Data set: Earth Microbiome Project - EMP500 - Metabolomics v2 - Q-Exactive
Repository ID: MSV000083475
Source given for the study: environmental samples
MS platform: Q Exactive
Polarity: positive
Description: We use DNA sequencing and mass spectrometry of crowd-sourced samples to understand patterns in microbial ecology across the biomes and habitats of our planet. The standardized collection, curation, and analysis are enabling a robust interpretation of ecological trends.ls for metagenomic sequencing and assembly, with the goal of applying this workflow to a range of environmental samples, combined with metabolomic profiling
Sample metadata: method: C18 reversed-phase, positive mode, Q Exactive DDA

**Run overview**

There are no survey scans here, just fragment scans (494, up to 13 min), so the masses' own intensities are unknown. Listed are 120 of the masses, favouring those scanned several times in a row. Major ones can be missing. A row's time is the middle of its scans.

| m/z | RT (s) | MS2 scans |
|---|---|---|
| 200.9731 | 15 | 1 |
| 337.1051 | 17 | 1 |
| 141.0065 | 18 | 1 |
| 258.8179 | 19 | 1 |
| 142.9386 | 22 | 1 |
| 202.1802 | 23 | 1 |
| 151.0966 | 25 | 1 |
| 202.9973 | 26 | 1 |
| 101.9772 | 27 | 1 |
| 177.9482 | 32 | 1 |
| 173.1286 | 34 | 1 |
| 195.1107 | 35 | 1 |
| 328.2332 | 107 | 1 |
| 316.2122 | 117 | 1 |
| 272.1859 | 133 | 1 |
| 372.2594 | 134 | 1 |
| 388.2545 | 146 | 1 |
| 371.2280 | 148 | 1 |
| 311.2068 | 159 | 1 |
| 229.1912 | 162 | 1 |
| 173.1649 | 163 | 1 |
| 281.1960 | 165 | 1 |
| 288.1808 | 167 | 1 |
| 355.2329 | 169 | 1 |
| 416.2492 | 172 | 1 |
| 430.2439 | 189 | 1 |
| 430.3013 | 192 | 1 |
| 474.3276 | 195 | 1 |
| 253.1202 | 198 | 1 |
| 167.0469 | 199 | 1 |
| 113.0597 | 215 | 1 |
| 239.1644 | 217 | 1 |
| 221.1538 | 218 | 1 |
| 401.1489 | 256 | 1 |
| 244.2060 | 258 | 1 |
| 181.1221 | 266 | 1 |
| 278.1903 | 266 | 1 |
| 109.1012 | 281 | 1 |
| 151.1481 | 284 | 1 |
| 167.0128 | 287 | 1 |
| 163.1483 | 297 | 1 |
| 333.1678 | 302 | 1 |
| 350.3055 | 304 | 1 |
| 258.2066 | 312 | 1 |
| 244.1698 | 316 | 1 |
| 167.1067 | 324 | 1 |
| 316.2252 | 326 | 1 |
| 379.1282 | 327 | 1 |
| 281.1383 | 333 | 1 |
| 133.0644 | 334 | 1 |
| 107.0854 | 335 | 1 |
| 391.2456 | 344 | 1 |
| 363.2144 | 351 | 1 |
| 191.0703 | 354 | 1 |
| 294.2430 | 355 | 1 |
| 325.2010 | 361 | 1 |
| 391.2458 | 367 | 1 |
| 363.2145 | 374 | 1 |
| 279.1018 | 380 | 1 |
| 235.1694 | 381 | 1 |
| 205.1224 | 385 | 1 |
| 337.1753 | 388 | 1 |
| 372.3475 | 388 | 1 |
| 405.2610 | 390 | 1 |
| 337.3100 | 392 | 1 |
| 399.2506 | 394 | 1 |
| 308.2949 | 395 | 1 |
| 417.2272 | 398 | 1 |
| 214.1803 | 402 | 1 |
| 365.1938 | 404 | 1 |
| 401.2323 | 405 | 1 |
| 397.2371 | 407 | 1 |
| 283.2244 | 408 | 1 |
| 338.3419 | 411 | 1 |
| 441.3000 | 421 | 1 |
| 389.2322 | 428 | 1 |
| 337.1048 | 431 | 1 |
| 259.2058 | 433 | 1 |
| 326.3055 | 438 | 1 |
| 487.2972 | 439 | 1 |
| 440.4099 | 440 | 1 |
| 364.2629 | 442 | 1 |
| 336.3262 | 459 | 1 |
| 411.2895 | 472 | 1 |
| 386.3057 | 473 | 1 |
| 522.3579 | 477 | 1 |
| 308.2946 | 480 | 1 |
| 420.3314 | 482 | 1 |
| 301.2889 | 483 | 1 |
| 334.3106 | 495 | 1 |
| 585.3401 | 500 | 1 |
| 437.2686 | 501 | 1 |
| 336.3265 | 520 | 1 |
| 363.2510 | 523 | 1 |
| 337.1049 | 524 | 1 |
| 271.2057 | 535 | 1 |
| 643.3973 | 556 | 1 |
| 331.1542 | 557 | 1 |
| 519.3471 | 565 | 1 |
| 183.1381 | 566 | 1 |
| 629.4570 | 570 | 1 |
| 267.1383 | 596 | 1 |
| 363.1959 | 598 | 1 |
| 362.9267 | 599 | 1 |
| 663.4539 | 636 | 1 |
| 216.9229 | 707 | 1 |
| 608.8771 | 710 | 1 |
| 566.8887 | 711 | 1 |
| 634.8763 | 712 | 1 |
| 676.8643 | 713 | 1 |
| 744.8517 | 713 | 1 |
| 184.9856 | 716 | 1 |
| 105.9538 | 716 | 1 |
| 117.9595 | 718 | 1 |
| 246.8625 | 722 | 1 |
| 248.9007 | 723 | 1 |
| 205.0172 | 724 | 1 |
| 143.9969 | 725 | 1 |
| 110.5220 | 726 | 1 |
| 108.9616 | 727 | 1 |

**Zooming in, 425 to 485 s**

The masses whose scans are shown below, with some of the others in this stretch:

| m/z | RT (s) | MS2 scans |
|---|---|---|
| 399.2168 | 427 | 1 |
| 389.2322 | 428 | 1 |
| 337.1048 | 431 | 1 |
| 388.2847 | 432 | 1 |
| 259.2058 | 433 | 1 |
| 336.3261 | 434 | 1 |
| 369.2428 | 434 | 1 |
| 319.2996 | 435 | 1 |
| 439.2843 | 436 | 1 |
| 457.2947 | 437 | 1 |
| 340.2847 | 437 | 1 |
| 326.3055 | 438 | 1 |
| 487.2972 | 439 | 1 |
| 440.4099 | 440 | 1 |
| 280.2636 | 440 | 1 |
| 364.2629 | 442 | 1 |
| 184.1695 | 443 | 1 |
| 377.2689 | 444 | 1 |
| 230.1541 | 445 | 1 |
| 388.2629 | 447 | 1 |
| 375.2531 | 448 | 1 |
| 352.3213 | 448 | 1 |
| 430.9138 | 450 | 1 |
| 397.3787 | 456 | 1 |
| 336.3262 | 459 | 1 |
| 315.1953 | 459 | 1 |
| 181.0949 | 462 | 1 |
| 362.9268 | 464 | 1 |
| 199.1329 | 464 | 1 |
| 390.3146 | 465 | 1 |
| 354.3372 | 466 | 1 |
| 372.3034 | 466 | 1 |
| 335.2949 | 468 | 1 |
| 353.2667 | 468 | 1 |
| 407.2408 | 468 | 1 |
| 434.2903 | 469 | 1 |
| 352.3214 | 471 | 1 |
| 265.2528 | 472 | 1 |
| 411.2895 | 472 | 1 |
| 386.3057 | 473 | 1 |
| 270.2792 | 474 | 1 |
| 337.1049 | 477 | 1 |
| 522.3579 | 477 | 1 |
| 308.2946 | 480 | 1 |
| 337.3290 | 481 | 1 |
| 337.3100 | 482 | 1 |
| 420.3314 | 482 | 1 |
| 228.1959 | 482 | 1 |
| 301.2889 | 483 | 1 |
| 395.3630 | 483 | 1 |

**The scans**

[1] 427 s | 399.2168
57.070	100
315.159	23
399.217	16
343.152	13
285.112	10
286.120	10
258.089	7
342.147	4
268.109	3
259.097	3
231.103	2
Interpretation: Ion formula C24H31O5+; adduct and structure open.
Fragment ions: 399.217 precursor | 315.159 C19H23O4+ loss of C5H8O | 285.112 C17H17O4+ | 57.070 C4H9+

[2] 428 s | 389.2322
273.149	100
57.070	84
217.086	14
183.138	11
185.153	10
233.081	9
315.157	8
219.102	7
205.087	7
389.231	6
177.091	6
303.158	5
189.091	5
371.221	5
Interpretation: Ion formula C23H33O5+; adduct and structure open.
Fragment ions: 389.231 precursor | 371.221 C23H31O4+ loss of H2O | 273.149 C17H21O3+ | 233.081 C13H13O4+ | 219.102 C13H15O3+ | 217.086 C13H13O3+ | 205.087 C12H13O3+ | 189.091 C12H13O2+ | 185.153 C11H21O2+ | 183.138 C11H19O2+ | 177.091 C11H13O2+ | 57.070 C4H9+

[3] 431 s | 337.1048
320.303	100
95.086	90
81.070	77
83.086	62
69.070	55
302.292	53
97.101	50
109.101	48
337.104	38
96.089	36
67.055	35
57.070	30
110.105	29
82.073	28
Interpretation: Ion C18H18NaO5+, likely [M+Na]+ of C18H18O5; structure open. This scan alone may not settle the call.
Fragment ions: 337.104 precursor | 109.101 C8H13+ | 97.101 C7H13+ | 95.086 C7H11+ | 83.086 C6H11+ | 81.070 C6H9+ | 69.070 C5H9+ | 67.055 C5H7+ | 57.070 C4H9+

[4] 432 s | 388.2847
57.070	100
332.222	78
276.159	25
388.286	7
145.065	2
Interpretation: Ion C24H38NO3+, likely [M+H]+ of C24H37NO3; structure open.
Fragment ions: 388.286 precursor | 332.222 C20H30NO3+ loss of C4H8 | 276.159 C16H22NO3+ | 57.070 C4H9+

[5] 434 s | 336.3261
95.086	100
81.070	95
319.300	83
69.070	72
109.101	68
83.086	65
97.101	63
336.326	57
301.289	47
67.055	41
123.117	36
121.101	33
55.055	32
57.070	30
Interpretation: Tentatively the lipid FA 22:2 amide (C22H41NO, [M+H]+).
Fragment ions: 336.326 precursor | 319.300 C22H39O+ loss of NH3 | 301.289 C22H37+ loss of H2O + NH3 | 123.117 C9H15+ | 121.101 C9H13+ | 109.101 C8H13+ | 97.101 C7H13+ | 95.086 C7H11+ | 83.086 C6H11+ | 81.070 C6H9+ | 69.070 C5H9+ | 67.055 C5H7+ | 57.070 C4H9+ | 55.055 C4H7+

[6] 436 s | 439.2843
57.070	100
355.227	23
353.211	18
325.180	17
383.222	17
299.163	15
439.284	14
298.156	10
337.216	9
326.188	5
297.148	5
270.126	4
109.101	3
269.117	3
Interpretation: Best ion formula, uncertain: C28H39O4+.
Fragment ions: 439.284 precursor | 383.222 C24H31O4+ loss of C4H8 | 355.227 C23H31O3+ loss of C5H8O | 353.211 C23H29O3+ loss of C5H10O | 337.216 C23H29O2+ | 325.180 C21H25O3+ | 299.163 C19H23O3+ | 298.156 C19H22O3+• | 297.148 C19H21O3+ | 57.070 C4H9+

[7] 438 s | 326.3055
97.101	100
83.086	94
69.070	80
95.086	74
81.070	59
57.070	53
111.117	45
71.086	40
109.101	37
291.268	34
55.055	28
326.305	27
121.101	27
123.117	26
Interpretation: Level 3: related to FA 18:1 amide, with +C2H4O (+44.0262 Da). (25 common, 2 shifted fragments) So [M+H]+ of C20H39NO2. The formula is firmer than the structure.
Fragment ions: 326.305 precursor | 291.268 C20H35O+ loss of H2O + NH3 | 123.117 C9H15+ | 121.101 C9H13+ | 111.117 C8H15+ | 109.101 C8H13+ | 97.101 C7H13+ | 95.086 C7H11+ | 83.086 C6H11+ | 81.070 C6H9+ | 71.086 C5H11+ | 69.070 C5H9+ | 57.070 C4H9+ | 55.055 C4H7+

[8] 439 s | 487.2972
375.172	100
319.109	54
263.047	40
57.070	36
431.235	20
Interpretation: [M+H]+ of C29H43O4P; best candidate, uncertain: CC(C)(C)c1cc2c(c(C(C)(C)C)c1)OP(=O)(O)Oc1c(cc(C(C)(C)C)cc1C(C)(C)C)C2.
Fragment ions: 431.235 C25H36O4P+ loss of C4H8 | 375.172 C21H28O4P+ | 319.109 C17H20O4P+ | 263.047 C13H12O4P+ | 57.070 C4H9+
Ranked candidates for C29H43O4P [M+H]+: CC(C)(C)c1cc2c(c(C(C)(C)C)c1)OP(=O)(O)Oc1c(cc(C(C)(C)C)cc1C(C)(C)C)C2 0.53 | CC(C)(C)c1ccc2c(C(C)(C)C)c1Cc1c(C(C)(C)C)ccc(c1C(C)(C)C)OP(=O)(O)O2 0.04 | COP1(=O)Oc2c(cc(C(C)(C)C)cc2C(C)(C)C)-c2cc(C(C)(C)C)cc(C(C)(C)C)c2O1 0.04 | CC(C)(C)c1cc2c(c(C(C)(C)C)c1)Cc1c(cc(C(C)(C)C)cc1C(C)(C)C)OP(=O)(O)O2 0.04 | none of these 0.35

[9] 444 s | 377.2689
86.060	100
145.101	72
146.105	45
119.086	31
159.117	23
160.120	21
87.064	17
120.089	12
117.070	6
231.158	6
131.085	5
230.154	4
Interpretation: Ion formula C23H37O4+; adduct and structure open. This scan alone may not settle the call.

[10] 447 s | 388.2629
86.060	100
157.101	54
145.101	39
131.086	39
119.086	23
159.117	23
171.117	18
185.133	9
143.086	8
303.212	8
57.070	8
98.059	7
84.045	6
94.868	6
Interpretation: Ion formula C27H34NO+; adduct and structure open.
Fragment ions: 303.212 C23H27+ loss of C4H7NO | 185.133 C14H17+ | 171.117 C13H15+ | 159.117 C12H15+ | 157.101 C12H13+ | 145.101 C11H13+ | 143.086 C11H11+ | 131.086 C10H11+ | 119.086 C9H11+ | 98.059 C5H8NO+ | 86.060 C4H8NO+ | 84.045 C4H6NO+ | 57.070 C4H9+

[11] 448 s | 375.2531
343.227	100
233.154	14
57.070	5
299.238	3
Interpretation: Ion C23H35O4+, likely [M+H]+ of C23H34O4; structure open.
Fragment ions: 343.227 C22H31O3+ loss of CH4O | 233.154 C15H21O2+ | 57.070 C4H9+
Ranked candidates for C23H34O4 [M+H]+: COC(=O)C1CCCCC1C(=O)c1cc(C(C)(C)C)c(O)c(C(C)(C)C)c1 (in silico) 0.10 | none of these 0.90

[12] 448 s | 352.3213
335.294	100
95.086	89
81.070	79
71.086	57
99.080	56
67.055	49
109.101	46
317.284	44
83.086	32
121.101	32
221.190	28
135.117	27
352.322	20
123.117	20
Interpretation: Tentatively the lipid FA 22:3 (C22H38O2, [M+NH4]+).
Fragment ions: 352.322 precursor | 335.294 C22H39O2+ loss of NH3 | 317.284 C22H37O+ loss of H2O + NH3 | 221.190 C15H25O+ | 135.117 C10H15+ | 123.117 C9H15+ | 121.101 C9H13+ | 109.101 C8H13+ | 99.080 C6H11O+ | 95.086 C7H11+ | 83.086 C6H11+ | 81.070 C6H9+ | 71.086 C5H11+ | 67.055 C5H7+

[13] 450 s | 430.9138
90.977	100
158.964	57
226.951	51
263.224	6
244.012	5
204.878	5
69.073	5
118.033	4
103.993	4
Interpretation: Likely salt cluster ion.

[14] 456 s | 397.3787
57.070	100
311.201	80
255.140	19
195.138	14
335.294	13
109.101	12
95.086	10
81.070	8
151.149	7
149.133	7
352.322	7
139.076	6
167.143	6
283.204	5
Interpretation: Small ions: 167.143 C11H19O+, 149.133 C11H17+, 109.101 C8H13+, 95.086 C7H11+, 81.070 C6H9+, 57.070 C4H9+. No formula scored well. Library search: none.

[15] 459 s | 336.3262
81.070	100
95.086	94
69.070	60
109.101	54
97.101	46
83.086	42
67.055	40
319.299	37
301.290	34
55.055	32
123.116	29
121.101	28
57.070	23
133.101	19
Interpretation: Tentatively the lipid FA 22:2 amide (C22H41NO, [M+H]+).
Fragment ions: 319.299 C22H39O+ loss of NH3 | 301.290 C22H37+ loss of H2O + NH3 | 133.101 C10H13+ | 123.116 C9H15+ | 121.101 C9H13+ | 109.101 C8H13+ | 97.101 C7H13+ | 95.086 C7H11+ | 83.086 C6H11+ | 81.070 C6H9+ | 69.070 C5H9+ | 67.055 C5H7+ | 57.070 C4H9+ | 55.055 C4H7+

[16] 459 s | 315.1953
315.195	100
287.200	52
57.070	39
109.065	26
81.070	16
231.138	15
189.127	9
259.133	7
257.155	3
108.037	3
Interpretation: Ion formula C20H27O3+; adduct and structure open.
Fragment ions: 315.195 precursor | 287.200 C19H27O2+ loss of CO | 259.133 C16H19O3+ loss of C4H8 | 231.138 C15H19O2+ loss of C5H8O | 189.127 C13H17O+ | 109.065 C7H9O+ | 81.070 C6H9+ | 57.070 C4H9+

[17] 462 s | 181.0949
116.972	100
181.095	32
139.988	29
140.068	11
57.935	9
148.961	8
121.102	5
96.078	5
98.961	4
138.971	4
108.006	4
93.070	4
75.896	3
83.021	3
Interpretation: Best ion formula, uncertain: C7H14N2NaO2+. Some main peaks are unassigned, so the spectrum may be mixed.

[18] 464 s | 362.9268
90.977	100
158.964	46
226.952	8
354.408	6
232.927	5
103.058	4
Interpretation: Likely salt cluster ion.

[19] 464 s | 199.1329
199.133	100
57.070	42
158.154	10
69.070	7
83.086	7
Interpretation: Ion C11H19O3+, likely [M+H]+ of C11H18O3; structure open.
Fragment ions: 199.133 precursor | 83.086 C6H11+ | 69.070 C5H9+ | 57.070 C4H9+

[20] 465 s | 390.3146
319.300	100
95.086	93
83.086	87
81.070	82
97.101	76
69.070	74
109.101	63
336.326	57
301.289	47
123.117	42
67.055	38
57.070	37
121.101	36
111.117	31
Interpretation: Small ions: 123.117 C9H15+, 121.101 C9H13+, 111.117 C8H15+, 109.101 C8H13+, 97.101 C7H13+, 95.086 C7H11+, 83.086 C6H11+, 81.070 C6H9+, 69.070 C5H9+, 67.055 C5H7+, 57.070 C4H9+. No formula scored well. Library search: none.

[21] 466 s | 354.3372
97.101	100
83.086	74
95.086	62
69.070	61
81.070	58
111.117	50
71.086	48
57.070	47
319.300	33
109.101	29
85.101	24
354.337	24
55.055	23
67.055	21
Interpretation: Level 3: related to FA 22:1 amide, with +O (+15.9949 Da). 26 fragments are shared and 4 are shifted. Formula C22H43NO2, [M+H]+. Suggests an extra oxygen (hydroxylated or oxidized form). The scaffold is a hypothesis.
Fragment ions: 354.337 precursor | 319.300 C22H39O+ loss of H2O + NH3 | 111.117 C8H15+ | 109.101 C8H13+ | 97.101 C7H13+ | 95.086 C7H11+ | 85.101 C6H13+ | 83.086 C6H11+ | 81.070 C6H9+ | 71.086 C5H11+ | 69.070 C5H9+ | 67.055 C5H7+ | 57.070 C4H9+ | 55.055 C4H7+

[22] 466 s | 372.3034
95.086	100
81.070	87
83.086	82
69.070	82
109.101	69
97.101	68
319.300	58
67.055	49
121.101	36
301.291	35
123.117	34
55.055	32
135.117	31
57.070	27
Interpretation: Small ions: 135.117 C10H15+, 123.117 C9H15+, 121.101 C9H13+, 109.101 C8H13+, 97.101 C7H13+, 95.086 C7H11+, 83.086 C6H11+, 81.070 C6H9+, 69.070 C5H9+, 67.055 C5H7+, 57.070 C4H9+, 55.055 C4H7+. No formula scored well. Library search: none.

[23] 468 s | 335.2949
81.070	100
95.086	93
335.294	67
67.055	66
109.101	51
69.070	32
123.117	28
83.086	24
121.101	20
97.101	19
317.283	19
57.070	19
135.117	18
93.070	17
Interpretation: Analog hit: FA 18:2;O | [M+H-H2O]+ | delta +56.0626 | +C4H8. (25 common, 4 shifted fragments) Ion formula C22H39O2+. Likely change: C4H8 more (longer chain). Treat the relationship as a lead only.
Fragment ions: 335.294 precursor | 317.283 C22H37O+ loss of H2O | 135.117 C10H15+ | 123.117 C9H15+ | 121.101 C9H13+ | 109.101 C8H13+ | 97.101 C7H13+ | 95.086 C7H11+ | 93.070 C7H9+ | 83.086 C6H11+ | 81.070 C6H9+ | 69.070 C5H9+ | 67.055 C5H7+ | 57.070 C4H9+

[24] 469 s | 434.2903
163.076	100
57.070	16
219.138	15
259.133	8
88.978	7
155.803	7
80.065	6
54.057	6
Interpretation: Ion formula C25H40NO5+; adduct and structure open.
Fragment ions: 259.133 C16H19O3+ | 219.138 C14H19O2+ | 163.076 C10H11O2+ | 57.070 C4H9+

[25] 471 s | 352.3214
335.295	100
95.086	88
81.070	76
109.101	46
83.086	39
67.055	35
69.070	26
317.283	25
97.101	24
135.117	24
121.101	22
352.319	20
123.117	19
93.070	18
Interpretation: Tentatively the lipid FA 22:3 (C22H38O2, [M+NH4]+).
Fragment ions: 352.319 precursor | 335.295 C22H39O2+ loss of NH3 | 317.283 C22H37O+ loss of H2O + NH3 | 135.117 C10H15+ | 123.117 C9H15+ | 121.101 C9H13+ | 109.101 C8H13+ | 97.101 C7H13+ | 95.086 C7H11+ | 93.070 C7H9+ | 83.086 C6H11+ | 81.070 C6H9+ | 69.070 C5H9+ | 67.055 C5H7+

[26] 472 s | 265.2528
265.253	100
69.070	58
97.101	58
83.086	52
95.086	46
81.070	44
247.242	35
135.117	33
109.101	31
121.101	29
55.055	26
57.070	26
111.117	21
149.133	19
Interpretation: Ion formula C18H33O+; adduct and structure open.
Fragment ions: 265.253 precursor | 247.242 C18H31+ loss of H2O | 149.133 C11H17+ | 135.117 C10H15+ | 121.101 C9H13+ | 111.117 C8H15+ | 109.101 C8H13+ | 97.101 C7H13+ | 95.086 C7H11+ | 83.086 C6H11+ | 81.070 C6H9+ | 69.070 C5H9+ | 57.070 C4H9+ | 55.055 C4H7+

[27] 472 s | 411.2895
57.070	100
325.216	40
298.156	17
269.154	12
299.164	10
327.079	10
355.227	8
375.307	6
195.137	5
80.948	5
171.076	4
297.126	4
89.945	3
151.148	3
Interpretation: Ion formula C27H39O3+; adduct and structure open.
Fragment ions: 355.227 C23H31O3+ loss of C4H8 | 325.216 C22H29O2+ loss of C5H10O | 299.164 C19H23O3+ | 298.156 C19H22O3+• | 269.154 C18H21O2+ | 195.137 C12H19O2+ | 57.070 C4H9+

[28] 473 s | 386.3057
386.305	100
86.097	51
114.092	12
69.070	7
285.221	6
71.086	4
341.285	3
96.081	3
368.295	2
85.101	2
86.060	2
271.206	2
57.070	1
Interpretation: Ion formula C25H40NO2+; adduct and structure open.
Fragment ions: 386.305 precursor | 368.295 C25H38NO+ loss of H2O | 341.285 C24H37O+ loss of CH3NO | 285.221 C20H29O+ | 114.092 C6H12NO+ | 96.081 C6H10N+ | 86.097 C5H12N+ | 85.101 C6H13+ | 71.086 C5H11+ | 69.070 C5H9+

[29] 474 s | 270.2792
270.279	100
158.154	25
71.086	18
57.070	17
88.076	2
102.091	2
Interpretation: Ion C17H36NO+, likely [M+H]+ of C17H35NO; structure open.
Fragment ions: 270.279 precursor | 158.154 C9H20NO+ | 102.091 C5H12NO+ | 88.076 C4H10NO+ | 71.086 C5H11+ | 57.070 C4H9+
Ranked candidates for C17H35NO [M+H]+: N,N-bis(2-ethylhexyl)formamide, CCCCC(CC)CN(C=O)CC(CC)CCCC 0.28 | N,N-dioctylformamide, CCCCCCCCN(C=O)CCCCCCCC 0.06 | N-octylnonanamide, CCCCCCCCNC(=O)CCCCCCCC 0.04 | none of these 0.62

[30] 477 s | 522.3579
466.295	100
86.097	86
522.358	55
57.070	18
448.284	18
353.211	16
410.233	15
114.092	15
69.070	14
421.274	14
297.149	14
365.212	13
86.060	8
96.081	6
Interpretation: Best ion formula, uncertain: C33H48NO4+.
Fragment ions: 522.358 precursor | 466.295 C29H40NO4+ loss of C4H8 | 448.284 C29H38NO3+ loss of C4H10O | 421.274 C28H37O3+ | 410.233 C25H32NO4+ | 365.212 C24H29O3+ | 353.211 C23H29O3+ | 297.149 C19H21O3+ | 114.092 C6H12NO+ | 96.081 C6H10N+ | 86.097 C5H12N+ | 86.060 C4H8NO+ | 69.070 C5H9+ | 57.070 C4H9+

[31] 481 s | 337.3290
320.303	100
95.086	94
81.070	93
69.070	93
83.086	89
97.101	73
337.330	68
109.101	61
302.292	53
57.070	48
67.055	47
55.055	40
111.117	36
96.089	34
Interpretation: Precursor loses NH3 to 320.303, H2O + NH3 to 302.292. Small ions: 111.117 C8H15+, 109.101 C8H13+, 97.101 C7H13+, 95.086 C7H11+, 83.086 C6H11+, 81.070 C6H9+, 69.070 C5H9+, 67.055 C5H7+, 57.070 C4H9+, 55.055 C4H7+. No formula scored well. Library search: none.

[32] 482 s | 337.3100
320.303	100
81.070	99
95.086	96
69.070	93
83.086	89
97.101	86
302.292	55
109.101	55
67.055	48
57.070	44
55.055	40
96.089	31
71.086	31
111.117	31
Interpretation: Ion formula C22H41O2+; adduct and structure open.
Fragment ions: 111.117 C8H15+ | 109.101 C8H13+ | 97.101 C7H13+ | 95.086 C7H11+ | 83.086 C6H11+ | 81.070 C6H9+ | 71.086 C5H11+ | 69.070 C5H9+ | 67.055 C5H7+ | 57.070 C4H9+ | 55.055 C4H7+

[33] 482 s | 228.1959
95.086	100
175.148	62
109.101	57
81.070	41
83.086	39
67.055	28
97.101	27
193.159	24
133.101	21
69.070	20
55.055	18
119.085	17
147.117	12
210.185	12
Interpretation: Ion formula C13H26NO2+; adduct and structure open.
Fragment ions: 210.185 C13H24NO+ loss of H2O | 193.159 C13H21O+ loss of H2O + NH3 | 175.148 C13H19+ loss of 2 H2O + NH3 | 147.117 C11H15+ | 133.101 C10H13+ | 119.085 C9H11+ | 109.101 C8H13+ | 97.101 C7H13+ | 95.086 C7H11+ | 83.086 C6H11+ | 81.070 C6H9+ | 69.070 C5H9+ | 67.055 C5H7+ | 55.055 C4H7+

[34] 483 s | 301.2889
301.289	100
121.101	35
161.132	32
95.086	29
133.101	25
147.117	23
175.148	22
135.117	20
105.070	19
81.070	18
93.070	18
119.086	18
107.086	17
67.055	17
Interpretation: Ion formula C22H37+; adduct and structure open.
Fragment ions: 301.289 precursor | 175.148 C13H19+ | 161.132 C12H17+ | 147.117 C11H15+ | 135.117 C10H15+ | 133.101 C10H13+ | 121.101 C9H13+ | 119.086 C9H11+ | 107.086 C8H11+ | 105.070 C8H9+ | 95.086 C7H11+ | 93.070 C7H9+ | 81.070 C6H9+ | 67.055 C5H7+

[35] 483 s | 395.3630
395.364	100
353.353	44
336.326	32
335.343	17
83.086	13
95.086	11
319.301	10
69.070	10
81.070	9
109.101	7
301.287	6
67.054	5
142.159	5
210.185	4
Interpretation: Ion formula C24H47N2O2+; adduct and structure open.
Fragment ions: 395.364 precursor | 353.353 C22H45N2O+ loss of C2H2O | 336.326 C22H42NO+ loss of C2H5NO | 335.343 C22H43N2+ loss of C2H4O2 | 319.301 C22H39O+ loss of C2H8N2O | 210.185 C13H24NO+ | 142.159 C9H20N+ | 109.101 C8H13+ | 95.086 C7H11+ | 83.086 C6H11+ | 81.070 C6H9+ | 69.070 C5H9+ | 67.054 C5H7+

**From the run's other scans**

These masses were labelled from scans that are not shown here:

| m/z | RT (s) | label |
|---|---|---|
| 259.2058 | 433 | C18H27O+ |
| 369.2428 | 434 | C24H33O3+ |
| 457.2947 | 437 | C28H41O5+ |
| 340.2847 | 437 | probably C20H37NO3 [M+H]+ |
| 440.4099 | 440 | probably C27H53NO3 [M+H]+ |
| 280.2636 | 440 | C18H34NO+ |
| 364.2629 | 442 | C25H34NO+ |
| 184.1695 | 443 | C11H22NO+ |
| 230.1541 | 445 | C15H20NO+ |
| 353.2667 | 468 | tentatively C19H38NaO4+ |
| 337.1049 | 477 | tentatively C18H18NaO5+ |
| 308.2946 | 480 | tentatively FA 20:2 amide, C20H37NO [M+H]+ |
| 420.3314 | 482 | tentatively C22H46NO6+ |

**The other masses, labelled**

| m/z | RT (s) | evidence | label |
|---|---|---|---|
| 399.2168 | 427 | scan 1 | C24H31O5+ |
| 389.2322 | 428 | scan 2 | C23H33O5+ |
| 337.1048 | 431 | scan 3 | probably C18H18O5 [M+Na]+ |
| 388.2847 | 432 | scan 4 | probably C24H37NO3 [M+H]+ |
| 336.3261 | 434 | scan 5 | tentatively FA 22:2 amide, C22H41NO [M+H]+, usually a lab contaminant |
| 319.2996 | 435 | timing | probably [M+H-NH3]+ of the molecule that gives 336.3261 (tentatively FA 22:2 amide), usually a lab contaminant |
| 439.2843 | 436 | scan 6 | tentatively C28H39O4+ |
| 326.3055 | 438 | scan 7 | probably C20H39NO2 [M+H]+ |
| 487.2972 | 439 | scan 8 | tentatively CC(C)(C)c1cc2c(c(C(C)(C)C)c1)OP(=O)(O)Oc1c(cc(C(C)(C)C)cc1C(C)(C)C)C2, C29H43O4P [M+H]+, usually a lab contaminant |
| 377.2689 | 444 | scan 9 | probably C23H37O4+ |
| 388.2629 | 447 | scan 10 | C27H34NO+ |
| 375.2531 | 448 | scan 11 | probably C23H34O4 [M+H]+ |
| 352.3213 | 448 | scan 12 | tentatively FA 22:3, C22H38O2 [M+NH4]+ |
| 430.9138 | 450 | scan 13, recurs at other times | probably a salt cluster ion (perhaps background, or a peak's tail) |
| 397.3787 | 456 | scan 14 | unknown |
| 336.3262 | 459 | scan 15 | tentatively FA 22:2 amide, C22H41NO [M+H]+, usually a lab contaminant |
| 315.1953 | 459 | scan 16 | C20H27O3+ |
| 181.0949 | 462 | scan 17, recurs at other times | tentatively C7H14N2NaO2+ (the spectrum may be mixed) (perhaps background, or a peak's tail) |
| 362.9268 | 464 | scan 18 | probably a salt cluster ion |
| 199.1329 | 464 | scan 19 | probably C11H18O3 [M+H]+ |
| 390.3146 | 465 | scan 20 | unknown |
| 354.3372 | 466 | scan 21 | probably C22H43NO2 [M+H]+ |
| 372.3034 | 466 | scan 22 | unknown |
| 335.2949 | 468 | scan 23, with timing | probably [M+H]+ of the molecule that gives 352.3214 (tentatively FA 22:3) |
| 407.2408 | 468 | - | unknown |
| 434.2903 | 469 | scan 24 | C25H40NO5+ |
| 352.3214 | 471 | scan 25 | tentatively FA 22:3, C22H38O2 [M+NH4]+ |
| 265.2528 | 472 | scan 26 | C18H33O+ |
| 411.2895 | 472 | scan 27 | C27H39O3+ |
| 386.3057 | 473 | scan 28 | C25H40NO2+ |
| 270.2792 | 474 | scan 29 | probably C17H35NO [M+H]+ |
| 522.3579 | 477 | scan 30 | tentatively C33H48NO4+ |
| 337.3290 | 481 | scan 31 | unknown |
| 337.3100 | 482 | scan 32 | C22H41O2+ |
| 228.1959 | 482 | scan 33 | C13H26NO2+ |
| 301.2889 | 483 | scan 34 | C22H37+ |
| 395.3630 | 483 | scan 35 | C24H47N2O2+ |

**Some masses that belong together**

- At 434 s, 2 masses probably come from one molecule, tentatively FA 22:2 amide (C22H41NO), usually a lab contaminant: 336.3261 [M+H]+ and 319.2996 [M+H-NH3]+.
- At 471 s, 2 masses probably come from one molecule, tentatively FA 22:3 (C22H38O2): 352.3214 [M+NH4]+ and 335.2949 [M+H]+.